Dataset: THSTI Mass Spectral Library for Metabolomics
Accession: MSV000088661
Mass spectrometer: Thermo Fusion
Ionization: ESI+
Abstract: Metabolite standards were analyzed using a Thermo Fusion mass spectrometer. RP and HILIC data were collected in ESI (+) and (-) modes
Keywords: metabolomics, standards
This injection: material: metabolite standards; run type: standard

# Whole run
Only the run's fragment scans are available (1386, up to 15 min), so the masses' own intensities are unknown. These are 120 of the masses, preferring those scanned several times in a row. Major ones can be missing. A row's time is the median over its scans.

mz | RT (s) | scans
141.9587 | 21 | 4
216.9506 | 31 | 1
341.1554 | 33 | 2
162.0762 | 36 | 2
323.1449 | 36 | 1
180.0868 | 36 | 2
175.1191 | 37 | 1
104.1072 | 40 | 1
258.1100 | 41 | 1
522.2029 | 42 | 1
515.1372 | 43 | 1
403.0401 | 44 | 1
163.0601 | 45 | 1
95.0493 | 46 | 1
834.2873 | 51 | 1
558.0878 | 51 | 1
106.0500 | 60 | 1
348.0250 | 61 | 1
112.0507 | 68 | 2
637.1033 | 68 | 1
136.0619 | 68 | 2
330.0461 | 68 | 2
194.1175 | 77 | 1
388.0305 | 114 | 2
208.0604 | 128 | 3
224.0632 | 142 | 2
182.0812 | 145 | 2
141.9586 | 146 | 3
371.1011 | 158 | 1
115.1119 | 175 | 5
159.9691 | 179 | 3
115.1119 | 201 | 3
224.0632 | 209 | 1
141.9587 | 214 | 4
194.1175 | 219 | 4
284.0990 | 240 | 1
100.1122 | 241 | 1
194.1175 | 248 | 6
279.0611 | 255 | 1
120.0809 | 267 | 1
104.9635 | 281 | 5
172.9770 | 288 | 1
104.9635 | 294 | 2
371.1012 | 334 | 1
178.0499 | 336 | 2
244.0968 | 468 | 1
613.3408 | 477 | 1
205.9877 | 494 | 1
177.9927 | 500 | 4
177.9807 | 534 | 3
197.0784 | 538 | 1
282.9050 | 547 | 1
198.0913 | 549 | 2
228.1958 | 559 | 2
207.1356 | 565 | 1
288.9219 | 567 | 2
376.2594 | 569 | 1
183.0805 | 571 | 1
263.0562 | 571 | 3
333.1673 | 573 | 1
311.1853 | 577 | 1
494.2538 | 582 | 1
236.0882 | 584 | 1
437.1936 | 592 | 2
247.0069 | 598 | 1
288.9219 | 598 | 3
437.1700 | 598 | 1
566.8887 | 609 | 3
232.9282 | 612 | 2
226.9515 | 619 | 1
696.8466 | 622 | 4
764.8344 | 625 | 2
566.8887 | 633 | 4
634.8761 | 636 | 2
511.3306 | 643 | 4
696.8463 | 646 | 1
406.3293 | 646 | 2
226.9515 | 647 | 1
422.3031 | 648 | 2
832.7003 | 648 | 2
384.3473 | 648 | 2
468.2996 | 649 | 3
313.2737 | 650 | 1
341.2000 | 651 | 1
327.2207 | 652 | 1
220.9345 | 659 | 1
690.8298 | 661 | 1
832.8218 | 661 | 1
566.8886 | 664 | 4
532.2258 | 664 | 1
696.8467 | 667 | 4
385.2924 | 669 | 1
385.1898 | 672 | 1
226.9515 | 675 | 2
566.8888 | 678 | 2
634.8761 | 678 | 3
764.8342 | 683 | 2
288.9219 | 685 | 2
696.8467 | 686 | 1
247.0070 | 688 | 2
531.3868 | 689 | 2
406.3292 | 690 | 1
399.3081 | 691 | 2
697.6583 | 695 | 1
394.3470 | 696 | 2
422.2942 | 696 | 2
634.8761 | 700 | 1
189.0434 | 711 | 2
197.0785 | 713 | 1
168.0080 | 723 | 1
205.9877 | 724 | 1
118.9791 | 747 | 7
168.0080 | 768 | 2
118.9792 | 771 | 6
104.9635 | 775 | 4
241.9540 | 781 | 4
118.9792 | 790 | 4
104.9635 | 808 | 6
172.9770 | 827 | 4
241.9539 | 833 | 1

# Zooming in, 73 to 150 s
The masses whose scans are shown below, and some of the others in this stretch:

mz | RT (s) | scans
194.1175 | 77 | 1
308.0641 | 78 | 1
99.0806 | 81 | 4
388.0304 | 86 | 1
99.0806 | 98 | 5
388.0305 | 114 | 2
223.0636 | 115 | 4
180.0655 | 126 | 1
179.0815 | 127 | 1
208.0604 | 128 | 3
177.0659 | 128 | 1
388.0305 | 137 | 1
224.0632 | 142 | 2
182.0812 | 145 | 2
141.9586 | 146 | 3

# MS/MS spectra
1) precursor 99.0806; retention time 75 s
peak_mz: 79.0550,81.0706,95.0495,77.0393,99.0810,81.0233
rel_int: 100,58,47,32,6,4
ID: Ion C6H11O+, likely [M+H]+ of C6H10O; structure open.

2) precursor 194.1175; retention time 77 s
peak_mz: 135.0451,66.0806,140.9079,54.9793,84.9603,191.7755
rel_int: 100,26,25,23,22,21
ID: Composition C11H16NO2+; not identified further. Much of the strong signal is not assigned to this ion.

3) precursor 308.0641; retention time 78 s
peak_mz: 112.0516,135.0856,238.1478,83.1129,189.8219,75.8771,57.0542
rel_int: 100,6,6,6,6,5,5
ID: [M+H]+ of C9H14N3O7P; a weak lead is 2'-deoxycytidine 5'-monophosphate, Nc1ccn(C2CC(O)C(COP(=O)(O)O)O2)c(=O)n1 or something close to it. Confidence 0.66.
Candidates for C9H14N3O7P [M+H]+, with the chance of each:
- 2'-deoxycytidine 5'-monophosphate, Nc1ccn(C2CC(O)C(COP(=O)(O)O)O2)c(=O)n1 0.49
- 2'-Deoxycytidine-3'-monophosphate, Nc1ccn(C2CC(OP(=O)(O)O)C(CO)O2)c(=O)n1 0.13
- Nc1ccn(C2OC(COP(=O)(O)O)CC2O)c(=O)n1 0.04
- other 0.34

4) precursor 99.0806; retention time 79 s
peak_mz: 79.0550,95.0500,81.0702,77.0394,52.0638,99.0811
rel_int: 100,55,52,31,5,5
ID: Ion C6H11O+, likely [M+H]+ of C6H10O; structure open.

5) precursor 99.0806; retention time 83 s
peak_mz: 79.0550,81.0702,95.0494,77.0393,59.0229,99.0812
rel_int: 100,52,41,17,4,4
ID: Ion C6H11O+, likely [M+H]+ of C6H10O; structure open.

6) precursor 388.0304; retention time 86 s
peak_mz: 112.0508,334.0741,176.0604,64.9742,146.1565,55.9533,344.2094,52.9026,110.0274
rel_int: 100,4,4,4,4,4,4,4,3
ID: [M+H]+ of C9H15N3O10P2; best candidate, uncertain: 2'-deoxycytidine 5'-diphosphate, Nc1ccn(C2CC(O)C(COP(=O)(O)OP(=O)(O)O)O2)c(=O)n1. Confidence 0.64.
Candidates for C9H15N3O10P2 [M+H]+, with the chance of each:
- 2'-deoxycytidine 5'-diphosphate, Nc1ccn(C2CC(O)C(COP(=O)(O)OP(=O)(O)O)O2)c(=O)n1 0.64
- 2'-Deoxycytidine 3',5'-diphosphate, Nc1ccn(C2CC(OP(=O)(O)O)C(COP(=O)(O)O)O2)c(=O)n1 0.06
- CC1OC(n2ccc(N)nc2=O)C(O)C1OP(=O)(O)OP(=O)(O)O 0.03
- other 0.27

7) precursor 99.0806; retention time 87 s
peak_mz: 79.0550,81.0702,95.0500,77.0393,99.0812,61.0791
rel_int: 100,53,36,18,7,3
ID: Ion C6H11O+, likely [M+H]+ of C6H10O; structure open.

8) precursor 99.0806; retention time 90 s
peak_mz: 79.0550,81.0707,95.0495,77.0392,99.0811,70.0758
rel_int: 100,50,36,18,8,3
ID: Ion C6H11O+, likely [M+H]+ of C6H10O; structure open.

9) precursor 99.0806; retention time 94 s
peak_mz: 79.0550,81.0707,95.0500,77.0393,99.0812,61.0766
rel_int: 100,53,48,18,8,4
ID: Ion C6H11O+, likely [M+H]+ of C6H10O; structure open.

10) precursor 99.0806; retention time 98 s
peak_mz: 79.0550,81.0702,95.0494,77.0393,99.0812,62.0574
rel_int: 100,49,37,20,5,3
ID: Ion C6H11O+, likely [M+H]+ of C6H10O; structure open.

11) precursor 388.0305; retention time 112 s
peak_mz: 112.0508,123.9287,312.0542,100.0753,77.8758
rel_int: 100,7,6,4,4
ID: Likely 2'-deoxycytidine 5'-diphosphate, Nc1ccn(C2CC(O)C(COP(=O)(O)OP(=O)(O)O)O2)c(=O)n1 (C9H15N3O10P2, [M+H]+). Confidence 0.71.
Candidates for C9H15N3O10P2 [M+H]+, with the chance of each:
- 2'-deoxycytidine 5'-diphosphate, Nc1ccn(C2CC(O)C(COP(=O)(O)OP(=O)(O)O)O2)c(=O)n1 0.71
- 2'-Deoxycytidine 3',5'-diphosphate, Nc1ccn(C2CC(OP(=O)(O)O)C(COP(=O)(O)O)O2)c(=O)n1 0.06
- CC1OC(n2ccc(N)nc2=O)C(O)C1OP(=O)(O)OP(=O)(O)O 0.04
- other 0.19

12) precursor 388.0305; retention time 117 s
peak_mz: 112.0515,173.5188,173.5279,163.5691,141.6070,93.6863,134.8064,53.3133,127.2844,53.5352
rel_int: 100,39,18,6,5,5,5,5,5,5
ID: [M+H]+ of C9H15N3O10P2; best candidate, uncertain: 2'-deoxycytidine 5'-diphosphate, Nc1ccn(C2CC(O)C(COP(=O)(O)OP(=O)(O)O)O2)c(=O)n1. A better scan would help confirm this. Confidence 0.67.
Candidates for C9H15N3O10P2 [M+H]+, with the chance of each:
- 2'-deoxycytidine 5'-diphosphate, Nc1ccn(C2CC(O)C(COP(=O)(O)OP(=O)(O)O)O2)c(=O)n1 0.67
- 2'-Deoxycytidine 3',5'-diphosphate, Nc1ccn(C2CC(OP(=O)(O)O)C(COP(=O)(O)O)O2)c(=O)n1 0.05
- CC1OC(n2ccc(N)nc2=O)C(O)C1OP(=O)(O)OP(=O)(O)O 0.03
- other 0.25

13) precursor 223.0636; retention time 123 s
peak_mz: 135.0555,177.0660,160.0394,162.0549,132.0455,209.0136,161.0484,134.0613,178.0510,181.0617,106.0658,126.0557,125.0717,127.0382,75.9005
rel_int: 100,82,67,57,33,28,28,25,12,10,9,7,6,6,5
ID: Fragments with one fitting formula: 135.0555 C7H7N2O+, 106.0658 C7H8N+.

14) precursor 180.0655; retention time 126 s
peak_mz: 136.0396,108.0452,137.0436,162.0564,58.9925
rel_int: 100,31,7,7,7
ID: Ion C9H10NO3+, likely [M+H]+ of C9H9NO3; structure open. Confidence 0.93.

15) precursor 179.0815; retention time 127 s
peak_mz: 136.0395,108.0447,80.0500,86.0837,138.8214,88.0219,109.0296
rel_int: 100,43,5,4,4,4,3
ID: Composition C9H11N2O2+; not identified further. Confidence 0.98.

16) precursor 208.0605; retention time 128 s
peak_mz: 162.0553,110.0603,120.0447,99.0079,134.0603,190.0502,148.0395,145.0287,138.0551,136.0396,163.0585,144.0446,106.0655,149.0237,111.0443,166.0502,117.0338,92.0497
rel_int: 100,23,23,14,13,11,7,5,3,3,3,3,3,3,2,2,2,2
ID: Composition C10H10NO4+; not identified further. Confidence 1.00.

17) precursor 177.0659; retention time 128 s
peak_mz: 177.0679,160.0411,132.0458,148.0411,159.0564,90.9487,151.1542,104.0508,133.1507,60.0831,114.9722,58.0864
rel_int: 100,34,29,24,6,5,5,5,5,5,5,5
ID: Ion C9H9N2O2+, likely [M+H]+ of C9H8N2O2; structure open.

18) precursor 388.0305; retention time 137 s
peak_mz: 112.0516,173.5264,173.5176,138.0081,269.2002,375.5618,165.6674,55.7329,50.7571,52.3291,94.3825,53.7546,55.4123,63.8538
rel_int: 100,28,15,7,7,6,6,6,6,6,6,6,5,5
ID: Likely 2'-deoxycytidine 5'-diphosphate, Nc1ccn(C2CC(O)C(COP(=O)(O)OP(=O)(O)O)O2)c(=O)n1 (C9H15N3O10P2, [M+H]+). Confidence 0.71.
Candidates for C9H15N3O10P2 [M+H]+, with the chance of each:
- 2'-deoxycytidine 5'-diphosphate, Nc1ccn(C2CC(O)C(COP(=O)(O)OP(=O)(O)O)O2)c(=O)n1 0.71
- 2'-Deoxycytidine 3',5'-diphosphate, Nc1ccn(C2CC(OP(=O)(O)O)C(COP(=O)(O)O)O2)c(=O)n1 0.11
- other 0.18

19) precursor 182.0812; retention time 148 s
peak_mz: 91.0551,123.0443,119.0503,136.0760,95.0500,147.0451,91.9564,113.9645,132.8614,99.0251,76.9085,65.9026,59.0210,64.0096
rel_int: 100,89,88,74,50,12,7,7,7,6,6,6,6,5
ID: Putatively Tyrosine (C9H11NO3, [M+H]+): NC(Cc1ccc(O)cc1)C(=O)O

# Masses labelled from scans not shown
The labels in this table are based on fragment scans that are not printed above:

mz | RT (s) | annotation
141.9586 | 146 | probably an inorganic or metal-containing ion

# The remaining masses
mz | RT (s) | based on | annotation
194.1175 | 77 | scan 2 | probably C11H16NO2+ (the spectrum may be mixed)
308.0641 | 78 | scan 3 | tentatively 2'-deoxycytidine 5'-monophosphate or an isomer, C9H14N3O7P [M+H]+
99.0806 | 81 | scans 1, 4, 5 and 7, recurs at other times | probably C6H10O [M+H]+ (perhaps background, or a peak's tail)
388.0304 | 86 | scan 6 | tentatively 2'-deoxycytidine 5'-diphosphate, C9H15N3O10P2 [M+H]+
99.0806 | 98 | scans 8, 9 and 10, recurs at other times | probably C6H10O [M+H]+ (perhaps background, or a peak's tail)
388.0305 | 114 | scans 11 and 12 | likely 2'-deoxycytidine 5'-diphosphate, C9H15N3O10P2 [M+H]+
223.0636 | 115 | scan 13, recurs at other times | unknown (perhaps background, or a peak's tail)
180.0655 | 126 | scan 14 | probably C9H9NO3 [M+H]+
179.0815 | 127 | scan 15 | C9H11N2O2+
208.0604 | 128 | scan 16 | C10H10NO4+
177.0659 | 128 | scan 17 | probably C9H8N2O2 [M+H]+
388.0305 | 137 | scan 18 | likely 2'-deoxycytidine 5'-diphosphate, C9H15N3O10P2 [M+H]+
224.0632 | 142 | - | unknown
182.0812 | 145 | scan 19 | putatively Tyrosine, C9H11NO3 [M+H]+